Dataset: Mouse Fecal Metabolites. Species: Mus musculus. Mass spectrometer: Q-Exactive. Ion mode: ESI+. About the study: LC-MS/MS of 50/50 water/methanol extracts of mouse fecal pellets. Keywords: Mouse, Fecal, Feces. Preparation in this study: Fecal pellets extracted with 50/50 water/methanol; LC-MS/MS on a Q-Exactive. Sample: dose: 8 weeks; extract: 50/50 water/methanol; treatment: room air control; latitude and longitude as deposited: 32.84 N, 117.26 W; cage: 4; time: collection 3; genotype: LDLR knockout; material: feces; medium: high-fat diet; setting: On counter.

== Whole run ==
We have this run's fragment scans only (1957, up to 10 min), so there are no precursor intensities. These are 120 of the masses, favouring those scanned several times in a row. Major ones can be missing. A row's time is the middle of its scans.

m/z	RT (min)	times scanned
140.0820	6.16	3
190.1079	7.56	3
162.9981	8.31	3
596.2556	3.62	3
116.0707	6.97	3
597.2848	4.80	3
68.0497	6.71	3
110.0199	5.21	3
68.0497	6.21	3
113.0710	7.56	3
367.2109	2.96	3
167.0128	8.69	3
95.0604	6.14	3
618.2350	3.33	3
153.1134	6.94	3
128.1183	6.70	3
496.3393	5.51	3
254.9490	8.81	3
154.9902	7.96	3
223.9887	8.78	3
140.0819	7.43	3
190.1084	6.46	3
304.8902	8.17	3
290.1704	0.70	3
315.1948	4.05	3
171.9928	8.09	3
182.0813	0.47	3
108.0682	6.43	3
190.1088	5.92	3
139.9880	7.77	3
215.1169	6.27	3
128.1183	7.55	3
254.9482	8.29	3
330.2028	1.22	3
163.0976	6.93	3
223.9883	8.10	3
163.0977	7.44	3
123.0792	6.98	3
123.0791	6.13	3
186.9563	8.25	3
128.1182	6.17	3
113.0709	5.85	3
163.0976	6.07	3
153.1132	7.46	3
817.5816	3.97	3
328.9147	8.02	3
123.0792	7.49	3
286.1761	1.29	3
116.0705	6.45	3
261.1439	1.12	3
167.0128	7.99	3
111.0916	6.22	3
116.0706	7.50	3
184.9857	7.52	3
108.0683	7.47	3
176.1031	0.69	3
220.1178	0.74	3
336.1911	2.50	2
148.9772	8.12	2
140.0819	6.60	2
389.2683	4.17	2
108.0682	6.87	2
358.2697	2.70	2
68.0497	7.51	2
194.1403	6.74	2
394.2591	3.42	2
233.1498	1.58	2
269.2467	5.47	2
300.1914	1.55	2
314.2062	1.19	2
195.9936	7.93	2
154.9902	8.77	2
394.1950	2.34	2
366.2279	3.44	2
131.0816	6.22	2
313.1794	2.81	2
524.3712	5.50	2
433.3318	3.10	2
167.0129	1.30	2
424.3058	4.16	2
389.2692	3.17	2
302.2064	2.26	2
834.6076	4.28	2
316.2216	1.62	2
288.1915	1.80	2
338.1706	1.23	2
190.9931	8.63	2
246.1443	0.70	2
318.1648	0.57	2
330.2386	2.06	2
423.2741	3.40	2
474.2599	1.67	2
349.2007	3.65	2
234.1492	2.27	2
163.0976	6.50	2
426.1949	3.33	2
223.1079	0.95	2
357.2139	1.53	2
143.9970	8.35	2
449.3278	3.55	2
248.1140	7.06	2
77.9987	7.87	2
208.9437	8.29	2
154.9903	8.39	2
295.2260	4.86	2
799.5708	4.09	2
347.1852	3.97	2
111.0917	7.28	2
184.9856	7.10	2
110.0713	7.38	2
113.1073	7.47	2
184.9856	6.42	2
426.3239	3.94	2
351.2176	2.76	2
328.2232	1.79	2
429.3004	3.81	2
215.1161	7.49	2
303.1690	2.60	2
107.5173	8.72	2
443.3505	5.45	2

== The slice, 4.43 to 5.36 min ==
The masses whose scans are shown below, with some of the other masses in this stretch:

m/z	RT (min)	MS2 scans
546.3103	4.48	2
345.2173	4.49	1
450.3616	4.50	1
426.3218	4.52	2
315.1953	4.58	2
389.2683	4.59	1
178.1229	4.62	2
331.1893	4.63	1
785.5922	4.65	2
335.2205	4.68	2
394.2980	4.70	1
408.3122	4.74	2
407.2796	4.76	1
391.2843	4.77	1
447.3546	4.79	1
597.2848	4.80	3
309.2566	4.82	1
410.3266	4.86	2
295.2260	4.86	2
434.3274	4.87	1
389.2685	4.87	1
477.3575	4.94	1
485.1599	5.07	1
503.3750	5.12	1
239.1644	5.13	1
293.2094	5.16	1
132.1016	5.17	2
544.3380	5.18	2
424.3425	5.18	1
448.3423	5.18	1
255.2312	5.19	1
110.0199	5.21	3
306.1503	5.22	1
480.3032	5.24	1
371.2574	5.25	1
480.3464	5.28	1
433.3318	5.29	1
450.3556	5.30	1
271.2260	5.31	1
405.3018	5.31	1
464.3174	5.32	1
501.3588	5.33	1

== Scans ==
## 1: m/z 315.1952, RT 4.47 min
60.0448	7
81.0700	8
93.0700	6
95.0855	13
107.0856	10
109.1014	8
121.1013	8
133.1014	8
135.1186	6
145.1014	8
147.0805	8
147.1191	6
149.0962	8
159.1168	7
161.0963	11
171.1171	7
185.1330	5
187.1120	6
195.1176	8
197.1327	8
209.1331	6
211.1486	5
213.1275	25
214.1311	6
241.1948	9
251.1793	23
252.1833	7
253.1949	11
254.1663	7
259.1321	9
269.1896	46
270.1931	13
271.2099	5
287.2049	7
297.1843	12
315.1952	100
Likely formula C20H26O3 ([M+H]+, ion C20H27O3+). Likely class: Prenol lipids.
Annotated peaks:
315.1952: precursor
297.1843: C20H25O2+
269.1896: C19H25O+
259.1321: C16H19O3+
253.1949: C19H25+
251.1793: C19H23+
241.1948: C18H25+
213.1275: C15H17O+
211.1486: C16H19+
209.1331: C16H17+
197.1327: C15H17+
195.1176: C15H15+
187.1120: C13H15O+
185.1330: C14H17+
171.1171: C13H15+
161.0963: C11H13O+
159.1168: C12H15+
149.0962: C10H13O+
147.0805: C10H11O+
145.1014: C11H13+
133.1014: C10H13+
121.1013: C9H13+
109.1014: C8H13+
107.0856: C8H11+
95.0855: C7H11+
93.0700: C7H9+
81.0700: C6H9+

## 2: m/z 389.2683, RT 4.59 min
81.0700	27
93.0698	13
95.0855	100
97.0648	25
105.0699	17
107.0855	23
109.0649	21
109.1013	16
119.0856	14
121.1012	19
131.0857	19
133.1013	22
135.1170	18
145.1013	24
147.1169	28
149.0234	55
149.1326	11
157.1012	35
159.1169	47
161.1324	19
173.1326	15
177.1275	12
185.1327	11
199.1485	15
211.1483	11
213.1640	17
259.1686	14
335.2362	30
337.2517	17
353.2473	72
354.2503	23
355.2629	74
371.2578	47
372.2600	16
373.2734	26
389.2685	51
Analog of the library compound (CC(CCC(=O)O)C1CCC2C3CC(=O)C4CC(O)CCC4(C)C3CCC12C); mass difference -2.0157, -H2. Formula C24H36O4, [M+H]+. The link is tentative.
Annotated peaks:
389.2685: precursor
371.2578: C24H35O3+
353.2473: C24H33O2+
335.2362: C24H31O+
213.1640: C16H21+
211.1483: C16H19+
199.1485: C15H19+
185.1327: C14H17+
177.1275: C12H17O+
173.1326: C13H17+
161.1324: C12H17+
159.1169: C12H15+
157.1012: C12H13+
149.1326: C11H17+
147.1169: C11H15+
145.1013: C11H13+
135.1170: C10H15+
133.1013: C10H13+
131.0857: C10H11+
121.1012: C9H13+
119.0856: C9H11+
109.1013: C8H13+
109.0649: C7H9O+
107.0855: C8H11+
105.0699: C8H9+
95.0855: C7H11+
93.0698: C7H9+
81.0700: C6H9+

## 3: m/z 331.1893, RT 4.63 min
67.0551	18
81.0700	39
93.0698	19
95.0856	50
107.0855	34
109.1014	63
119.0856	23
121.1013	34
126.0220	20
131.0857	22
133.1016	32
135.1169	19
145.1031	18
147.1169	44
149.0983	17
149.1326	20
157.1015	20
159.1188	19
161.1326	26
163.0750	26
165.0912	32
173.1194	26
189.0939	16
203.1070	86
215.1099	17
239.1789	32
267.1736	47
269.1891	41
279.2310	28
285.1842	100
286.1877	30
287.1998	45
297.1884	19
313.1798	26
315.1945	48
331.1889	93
Likely formula C20H26O4 ([M+H]+, ion C20H27O4+).
Annotated peaks:
331.1889: precursor
313.1798: C20H25O3+
287.1998: C19H27O2+
285.1842: C19H25O2+
269.1891: C19H25O+
267.1736: C19H23O+
239.1789: C18H23+
203.1070: C13H15O2+
165.0912: C10H13O2+
163.0750: C10H11O2+
161.1326: C12H17+
157.1015: C12H13+
149.1326: C11H17+
147.1169: C11H15+
135.1169: C10H15+
133.1016: C10H13+
131.0857: C10H11+
121.1013: C9H13+
119.0856: C9H11+
109.1014: C8H13+
107.0855: C8H11+
95.0856: C7H11+
93.0698: C7H9+
81.0700: C6H9+
67.0551: C5H7+

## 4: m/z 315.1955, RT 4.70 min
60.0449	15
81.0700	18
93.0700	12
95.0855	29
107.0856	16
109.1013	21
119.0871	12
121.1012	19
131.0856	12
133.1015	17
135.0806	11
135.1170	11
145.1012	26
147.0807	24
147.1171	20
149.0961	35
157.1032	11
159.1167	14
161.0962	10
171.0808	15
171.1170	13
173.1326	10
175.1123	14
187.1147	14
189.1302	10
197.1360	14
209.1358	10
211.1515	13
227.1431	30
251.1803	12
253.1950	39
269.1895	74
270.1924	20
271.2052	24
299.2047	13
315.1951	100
Composition C20H27O3+; not identified further.
Annotated peaks:
315.1951: precursor
271.2052: C19H27O+
269.1895: C19H25O+
253.1950: C19H25+
251.1803: C19H23+
227.1431: C16H19O+
175.1123: C12H15O+
173.1326: C13H17+
171.1170: C13H15+
171.0808: C12H11O+
161.0962: C11H13O+
159.1167: C12H15+
149.0961: C10H13O+
147.1171: C11H15+
147.0807: C10H11O+
145.1012: C11H13+
135.1170: C10H15+
135.0806: C9H11O+
133.1015: C10H13+
131.0856: C10H11+
121.1012: C9H13+
109.1013: C8H13+
107.0856: C8H11+
95.0855: C7H11+
93.0700: C7H9+
81.0700: C6H9+
Candidates for C20H26O3 [M+H]+, with the chance of each:
CC(C)c1ccc2c(c1)C(=O)CC1C(C)(C(=O)O)CCCC21C 6%
12-Oxograndiflorenic acid, C=C1CC23CCC4C(C)(C(=O)O)CCCC4(C)C2=CC(=O)C1C3 4%
not listed 90%

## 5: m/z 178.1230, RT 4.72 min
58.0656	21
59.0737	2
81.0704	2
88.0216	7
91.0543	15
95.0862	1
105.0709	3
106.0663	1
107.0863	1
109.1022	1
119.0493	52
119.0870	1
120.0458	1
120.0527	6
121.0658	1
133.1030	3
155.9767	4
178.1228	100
Composition C11H16NO+; not identified further.
Annotated peaks:
178.1228: precursor
119.0493: C8H7O+
105.0709: C8H9+
91.0543: C7H7+
58.0656: C3H8N+
Candidates for C11H16NO [M]+, with the chance of each:
(3-formylphenyl)methyl-trimethylazanium, C[N+](C)(C)Cc1cccc(C=O)c1 28%
(2-formylphenyl)methyl-trimethylazanium, C[N+](C)(C)Cc1ccccc1C=O 27%
trimethyl(phenacyl)azanium, C[N+](C)(C)CC(=O)c1ccccc1 16%
(4-formylphenyl)methyl-trimethylazanium, C[N+](C)(C)Cc1ccc(C=O)cc1 4%
not listed 25%

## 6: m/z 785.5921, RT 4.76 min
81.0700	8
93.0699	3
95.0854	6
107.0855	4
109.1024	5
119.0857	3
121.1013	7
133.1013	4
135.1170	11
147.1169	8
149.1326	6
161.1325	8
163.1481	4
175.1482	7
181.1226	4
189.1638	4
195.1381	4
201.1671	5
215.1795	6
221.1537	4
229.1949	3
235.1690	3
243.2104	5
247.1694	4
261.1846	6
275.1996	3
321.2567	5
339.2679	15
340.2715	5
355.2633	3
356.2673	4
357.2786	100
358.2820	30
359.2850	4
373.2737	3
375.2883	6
Composition C48H81O8+; not identified further. Likely class: Steroids and steroid derivatives.
Annotated peaks:
375.2883: C24H39O3+
357.2786: C24H37O2+
339.2679: C24H35O+
321.2567: C24H33+
261.1846: C17H25O2+
243.2104: C18H27+
215.1795: C16H23+
195.1381: C12H19O2+
175.1482: C13H19+
161.1325: C12H17+
149.1326: C11H17+
147.1169: C11H15+
135.1170: C10H15+
133.1013: C10H13+
121.1013: C9H13+
109.1024: C8H13+
107.0855: C8H11+
95.0854: C7H11+
81.0700: C6H9+

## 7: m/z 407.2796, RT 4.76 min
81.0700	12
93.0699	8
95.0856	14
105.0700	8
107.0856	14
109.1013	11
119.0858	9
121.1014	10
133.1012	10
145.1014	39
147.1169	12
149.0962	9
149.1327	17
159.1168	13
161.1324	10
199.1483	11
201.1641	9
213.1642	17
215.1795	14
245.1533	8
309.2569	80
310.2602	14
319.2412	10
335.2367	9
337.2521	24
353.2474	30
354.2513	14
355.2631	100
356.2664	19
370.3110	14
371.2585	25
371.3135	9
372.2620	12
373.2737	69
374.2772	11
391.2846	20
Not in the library, but it fragments like 12-Ketolithocholic acid (CC(CCC(=O)O)C1CCC2C3CCC4CC(O)CCC4(C)C3CC(=O)C12C) offset by +15.9949 = +O. Formula C24H38O5, [M+H]+. Suggests an extra oxygen (hydroxylated or oxidized form). The scaffold is a hypothesis.
Annotated peaks:
371.2585: C24H35O3+
353.2474: C24H33O2+
335.2367: C24H31O+
309.2569: C23H33+
245.1533: C16H21O2+
215.1795: C16H23+
213.1642: C16H21+
201.1641: C15H21+
199.1483: C15H19+
161.1324: C12H17+
159.1168: C12H15+
149.1327: C11H17+
149.0962: C10H13O+
147.1169: C11H15+
145.1014: C11H13+
133.1012: C10H13+
121.1014: C9H13+
119.0858: C9H11+
109.1013: C8H13+
107.0856: C8H11+
105.0700: C8H9+
95.0856: C7H11+
93.0699: C7H9+
81.0700: C6H9+

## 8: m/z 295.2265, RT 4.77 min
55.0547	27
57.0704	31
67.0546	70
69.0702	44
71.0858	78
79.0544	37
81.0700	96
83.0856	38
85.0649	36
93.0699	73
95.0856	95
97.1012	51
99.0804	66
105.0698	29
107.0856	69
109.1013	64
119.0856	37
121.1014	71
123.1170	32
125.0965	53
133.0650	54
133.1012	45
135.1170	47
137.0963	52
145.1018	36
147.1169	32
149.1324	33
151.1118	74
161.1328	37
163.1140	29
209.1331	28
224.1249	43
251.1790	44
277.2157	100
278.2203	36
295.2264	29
Composition C18H31O3+; not identified further.
Annotated peaks:
295.2264: precursor
277.2157: C18H29O2+
161.1328: C12H17+
151.1118: C10H15O+
149.1324: C11H17+
147.1169: C11H15+
145.1018: C11H13+
137.0963: C9H13O+
135.1170: C10H15+
133.1012: C10H13+
133.0650: C9H9O+
125.0965: C8H13O+
123.1170: C9H15+
121.1014: C9H13+
119.0856: C9H11+
109.1013: C8H13+
107.0856: C8H11+
105.0698: C8H9+
99.0804: C6H11O+
97.1012: C7H13+
95.0856: C7H11+
93.0699: C7H9+
85.0649: C5H9O+
83.0856: C6H11+
81.0700: C6H9+
79.0544: C6H7+
71.0858: C5H11+
69.0702: C5H9+
67.0546: C5H7+
57.0704: C4H9+
55.0547: C4H7+

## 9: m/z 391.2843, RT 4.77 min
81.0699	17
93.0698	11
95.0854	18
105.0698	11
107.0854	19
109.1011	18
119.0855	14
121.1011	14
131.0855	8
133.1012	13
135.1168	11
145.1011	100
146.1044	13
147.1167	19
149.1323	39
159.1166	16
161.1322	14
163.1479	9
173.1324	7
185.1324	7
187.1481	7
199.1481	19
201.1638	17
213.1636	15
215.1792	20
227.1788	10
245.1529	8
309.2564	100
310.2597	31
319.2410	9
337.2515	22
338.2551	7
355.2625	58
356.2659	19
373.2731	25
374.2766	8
Putatively 12-Ketolithocholic acid (C24H38O4, [M+H]+): CC(CCC(=O)O)C1CCC2C3CCC4CC(O)CCC4(C)C3CC(=O)C12C. Compound class: Lipids and lipid-like molecules > Steroids and steroid derivatives.
Annotated peaks:
373.2731: C24H37O3+
355.2625: C24H35O2+
337.2515: C24H33O+
319.2410: C24H31+
309.2564: C23H33+
245.1529: C16H21O2+
227.1788: C17H23+
215.1792: C16H23+
213.1636: C16H21+
201.1638: C15H21+
199.1481: C15H19+
187.1481: C14H19+
185.1324: C14H17+
173.1324: C13H17+
163.1479: C12H19+
161.1322: C12H17+
159.1166: C12H15+
149.1323: C11H17+
147.1167: C11H15+
145.1011: C11H13+
135.1168: C10H15+
133.1012: C10H13+
131.0855: C10H11+
121.1011: C9H13+
119.0855: C9H11+
109.1011: C8H13+
107.0854: C8H11+
105.0698: C8H9+
95.0854: C7H11+
93.0698: C7H9+
81.0699: C6H9+

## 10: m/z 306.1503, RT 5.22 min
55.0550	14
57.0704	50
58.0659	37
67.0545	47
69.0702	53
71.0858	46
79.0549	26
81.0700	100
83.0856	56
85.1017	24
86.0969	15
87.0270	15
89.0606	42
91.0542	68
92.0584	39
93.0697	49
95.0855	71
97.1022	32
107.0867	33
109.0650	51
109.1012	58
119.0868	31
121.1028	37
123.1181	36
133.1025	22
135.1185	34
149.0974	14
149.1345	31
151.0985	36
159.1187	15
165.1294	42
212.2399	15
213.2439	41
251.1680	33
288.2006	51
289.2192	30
Small ions: 149.0974 C10H13O+, 133.1025 C10H13+, 123.1181 C9H15+, 119.0868 C9H11+, 109.1012 C8H13+, 107.0867 C8H11+, 97.1022 C7H13+, 95.0855 C7H11+, 93.0697 C7H9+, 91.0542 C7H7+, 89.0606 C4H9O2+, 86.0969 C5H12N+, 85.1017 C6H13+, 83.0856 C6H11+, 81.0700 C6H9+, 79.0549 C6H7+, 71.0858 C5H11+, 69.0702 C5H9+, 67.0545 C5H7+, 58.0659 C3H8N+, 57.0704 C4H9+, 55.0550 C4H7+. Commonly read as 91.0542 (benzyl or tropylium), 89.0606 (polyethylene glycol unit), 86.0969 (leucine or isoleucine immonium), though other structures fit. Tentative formulas, best first: C20H20NO2+, score 0.19. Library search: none.

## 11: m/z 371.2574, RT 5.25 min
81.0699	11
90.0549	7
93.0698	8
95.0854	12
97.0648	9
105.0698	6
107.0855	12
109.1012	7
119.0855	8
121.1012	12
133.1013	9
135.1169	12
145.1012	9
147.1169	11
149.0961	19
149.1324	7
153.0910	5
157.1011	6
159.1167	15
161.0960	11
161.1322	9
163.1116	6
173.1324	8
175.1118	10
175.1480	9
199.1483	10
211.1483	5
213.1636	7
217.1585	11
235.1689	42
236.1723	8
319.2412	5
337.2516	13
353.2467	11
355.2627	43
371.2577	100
Composition C24H35O3+; not identified further. Likely class: Steroids and steroid derivatives.
Annotated peaks:
371.2577: precursor
353.2467: C24H33O2+
235.1689: C15H23O2+
217.1585: C15H21O+
213.1636: C16H21+
211.1483: C16H19+
199.1483: C15H19+
175.1480: C13H19+
175.1118: C12H15O+
173.1324: C13H17+
163.1116: C11H15O+
161.1322: C12H17+
161.0960: C11H13O+
159.1167: C12H15+
157.1011: C12H13+
153.0910: C9H13O2+
149.1324: C11H17+
149.0961: C10H13O+
147.1169: C11H15+
145.1012: C11H13+
135.1169: C10H15+
133.1013: C10H13+
121.1012: C9H13+
119.0855: C9H11+
109.1012: C8H13+
107.0855: C8H11+
105.0698: C8H9+
97.0648: C6H9O+
95.0854: C7H11+
93.0698: C7H9+
81.0699: C6H9+

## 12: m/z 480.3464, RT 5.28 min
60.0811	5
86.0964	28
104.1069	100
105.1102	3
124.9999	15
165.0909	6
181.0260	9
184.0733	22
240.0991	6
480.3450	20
Best ion formula, uncertain: C24H51NO6P+. A better scan would help confirm this.
Annotated peaks:
480.3450: precursor
240.0991: C8H19NO5P+
184.0733: C5H15NO4P+
181.0260: C5H10O5P+
165.0909: C10H13O2+
124.9999: C2H6O4P+
104.1069: C5H14NO+
86.0964: C5H12N+
60.0811: C3H10N+

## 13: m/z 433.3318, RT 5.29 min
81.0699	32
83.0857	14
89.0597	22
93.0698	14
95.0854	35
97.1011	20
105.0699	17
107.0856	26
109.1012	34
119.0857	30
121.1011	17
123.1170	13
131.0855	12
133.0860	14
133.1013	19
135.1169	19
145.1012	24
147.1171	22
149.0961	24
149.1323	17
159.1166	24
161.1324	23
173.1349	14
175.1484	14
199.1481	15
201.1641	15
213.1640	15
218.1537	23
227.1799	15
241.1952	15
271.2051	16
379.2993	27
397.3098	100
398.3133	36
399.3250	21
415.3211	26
Composition C27H45O4+; not identified further. Likely class: Steroids and steroid derivatives.
Annotated peaks:
415.3211: C27H43O3+
397.3098: C27H41O2+
379.2993: C27H39O+
271.2051: C19H27O+
241.1952: C18H25+
227.1799: C17H23+
213.1640: C16H21+
201.1641: C15H21+
199.1481: C15H19+
175.1484: C13H19+
161.1324: C12H17+
159.1166: C12H15+
149.1323: C11H17+
149.0961: C10H13O+
147.1171: C11H15+
145.1012: C11H13+
135.1169: C10H15+
133.1013: C10H13+
131.0855: C10H11+
123.1170: C9H15+
121.1011: C9H13+
119.0857: C9H11+
109.1012: C8H13+
107.0856: C8H11+
105.0699: C8H9+
97.1011: C7H13+
95.0854: C7H11+
93.0698: C7H9+
83.0857: C6H11+
81.0699: C6H9+
Candidates, with the chance of each:
3beta,4beta-dihydroxycholest-5-en-26-oate, CC(CCCC(C)C1CCC2C3CC=C4C(O)C(O)CCC4(C)C3CCC12C)C(=O)O as [M+H]+ 5%
trihydroxycholestanoic acid, CC(CCCC(C)C1CCC2C3C(O)CC4CC(O)CCC4(C)C3CC(O)C12C)C(=O)O as [M+H-H2O]+ 4%
CC(CCCC(C)C1CC(O)C2C3C(O)CC4CC(O)CCC4(C)C3CCC12C)C(=O)O as [M+H-H2O]+ 3%
CC(CCCC(C)C1C(O)CC2C3C(O)CC4CC(O)CCC4(C)C3CCC21C)C(=O)O as [M+H-H2O]+ 3%
not listed 85%

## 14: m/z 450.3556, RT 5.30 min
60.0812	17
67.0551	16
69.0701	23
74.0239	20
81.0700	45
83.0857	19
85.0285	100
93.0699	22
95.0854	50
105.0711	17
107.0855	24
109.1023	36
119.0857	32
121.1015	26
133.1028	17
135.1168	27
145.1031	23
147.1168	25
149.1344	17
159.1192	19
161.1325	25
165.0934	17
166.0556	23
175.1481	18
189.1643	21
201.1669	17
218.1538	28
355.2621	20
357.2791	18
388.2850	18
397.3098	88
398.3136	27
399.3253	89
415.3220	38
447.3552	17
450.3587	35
Best ion formula, uncertain: C27H48NO4+.
Annotated peaks:
450.3587: precursor
415.3220: C27H43O3+
397.3098: C27H41O2+
388.2850: C24H38NO3+
357.2791: C24H37O2+
355.2621: C24H35O2+
218.1538: C14H20NO+
189.1643: C14H21+
175.1481: C13H19+
161.1325: C12H17+
147.1168: C11H15+
135.1168: C10H15+
121.1015: C9H13+
119.0857: C9H11+
109.1023: C8H13+
107.0855: C8H11+
105.0711: C8H9+
95.0854: C7H11+
93.0699: C7H9+
85.0285: C4H5O2+
83.0857: C6H11+
81.0700: C6H9+
69.0701: C5H9+
67.0551: C5H7+

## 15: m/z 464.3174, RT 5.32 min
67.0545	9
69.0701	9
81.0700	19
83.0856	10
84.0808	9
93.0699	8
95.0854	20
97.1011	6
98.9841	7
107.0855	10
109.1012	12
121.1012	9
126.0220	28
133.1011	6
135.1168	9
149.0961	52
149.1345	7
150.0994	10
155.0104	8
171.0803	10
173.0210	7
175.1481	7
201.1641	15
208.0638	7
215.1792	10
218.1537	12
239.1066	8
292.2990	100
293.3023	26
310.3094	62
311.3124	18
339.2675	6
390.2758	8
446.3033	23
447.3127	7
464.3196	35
Tentatively the lipid LPE O-18:2 (C23H46NO6P, [M+H]+). A better scan would help confirm this.
Annotated peaks:
446.3033: C23H45NO5P+
390.2758: C20H41NO4P+
339.2675: C17H40O4P+
310.3094: C20H40NO+
292.2990: C20H38N+
218.1537: C14H20NO+
215.1792: C16H23+
201.1641: C15H21+
175.1481: C13H19+
173.0210: C3H10O6P+
171.0803: C12H11O+
155.0104: C3H8O5P+
149.0961: C10H13O+
135.1168: C10H15+
133.1011: C10H13+
121.1012: C9H13+
109.1012: C8H13+
107.0855: C8H11+
98.9841: H4O4P+
97.1011: C7H13+
95.0854: C7H11+
93.0699: C7H9+
84.0808: C5H10N+
83.0856: C6H11+
81.0700: C6H9+
69.0701: C5H9+
67.0545: C5H7+

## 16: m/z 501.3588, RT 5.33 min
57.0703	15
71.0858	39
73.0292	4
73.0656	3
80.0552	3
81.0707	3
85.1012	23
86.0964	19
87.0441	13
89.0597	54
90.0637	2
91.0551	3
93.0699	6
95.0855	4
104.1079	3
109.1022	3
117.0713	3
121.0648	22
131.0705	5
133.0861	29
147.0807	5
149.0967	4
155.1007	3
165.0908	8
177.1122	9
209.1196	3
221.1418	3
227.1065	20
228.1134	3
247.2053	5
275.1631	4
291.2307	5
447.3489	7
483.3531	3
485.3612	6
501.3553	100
Small ions: 95.0855 C7H11+, 93.0699 C7H9+, 91.0551 C7H7+, 89.0597 C4H9O2+, 87.0441 C4H7O2+, 86.0964 C5H12N+, 85.1012 C6H13+, 81.0707 C6H9+, 73.0292 C3H5O2+, 71.0858 C5H11+, 57.0703 C4H9+. Commonly read as 89.0597 (polyethylene glycol unit), 86.0964 (leucine or isoleucine immonium), though other structures fit. No formula scored well. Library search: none.

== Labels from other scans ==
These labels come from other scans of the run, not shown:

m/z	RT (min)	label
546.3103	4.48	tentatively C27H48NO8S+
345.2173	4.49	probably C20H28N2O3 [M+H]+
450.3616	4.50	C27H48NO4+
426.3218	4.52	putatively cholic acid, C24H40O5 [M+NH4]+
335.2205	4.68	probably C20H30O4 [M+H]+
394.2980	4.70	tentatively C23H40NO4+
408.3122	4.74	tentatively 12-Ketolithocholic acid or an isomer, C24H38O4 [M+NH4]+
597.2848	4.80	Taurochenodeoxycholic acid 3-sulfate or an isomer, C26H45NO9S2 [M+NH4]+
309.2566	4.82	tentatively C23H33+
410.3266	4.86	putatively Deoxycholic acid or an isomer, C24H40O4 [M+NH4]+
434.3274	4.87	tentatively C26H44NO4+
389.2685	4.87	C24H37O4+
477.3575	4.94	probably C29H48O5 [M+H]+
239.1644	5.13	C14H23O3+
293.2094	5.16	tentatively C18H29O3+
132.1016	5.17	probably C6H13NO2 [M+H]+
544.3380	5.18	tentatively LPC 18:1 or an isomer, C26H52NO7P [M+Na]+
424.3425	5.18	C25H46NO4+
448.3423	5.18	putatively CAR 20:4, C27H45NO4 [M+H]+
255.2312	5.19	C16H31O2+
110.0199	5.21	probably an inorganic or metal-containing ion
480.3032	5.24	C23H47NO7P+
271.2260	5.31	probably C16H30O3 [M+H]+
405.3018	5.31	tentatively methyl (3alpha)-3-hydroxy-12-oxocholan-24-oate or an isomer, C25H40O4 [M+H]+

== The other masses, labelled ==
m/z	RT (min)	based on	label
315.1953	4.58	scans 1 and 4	probably C20H26O3 [M+H]+
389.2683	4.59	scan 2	probably C24H36O4 [M+H]+
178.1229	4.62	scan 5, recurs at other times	C11H16NO+ (perhaps background, or a peak's tail)
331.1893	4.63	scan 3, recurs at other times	probably C20H26O4 [M+H]+ (perhaps background, or a peak's tail)
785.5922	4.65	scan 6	C48H81O8+
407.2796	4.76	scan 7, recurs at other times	probably C24H38O5 [M+H]+ (perhaps background, or a peak's tail)
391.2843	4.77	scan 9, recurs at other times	putatively 12-Ketolithocholic acid, C24H38O4 [M+H]+ (perhaps background, or a peak's tail)
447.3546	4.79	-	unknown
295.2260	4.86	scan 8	C18H31O3+
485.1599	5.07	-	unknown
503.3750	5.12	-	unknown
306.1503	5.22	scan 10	unknown
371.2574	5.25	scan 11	C24H35O3+
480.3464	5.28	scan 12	tentatively C24H51NO6P+
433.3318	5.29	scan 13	C27H45O4+
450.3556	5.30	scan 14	tentatively C27H48NO4+
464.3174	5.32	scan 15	tentatively LPE O-18:2, C23H46NO6P [M+H]+
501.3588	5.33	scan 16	unknown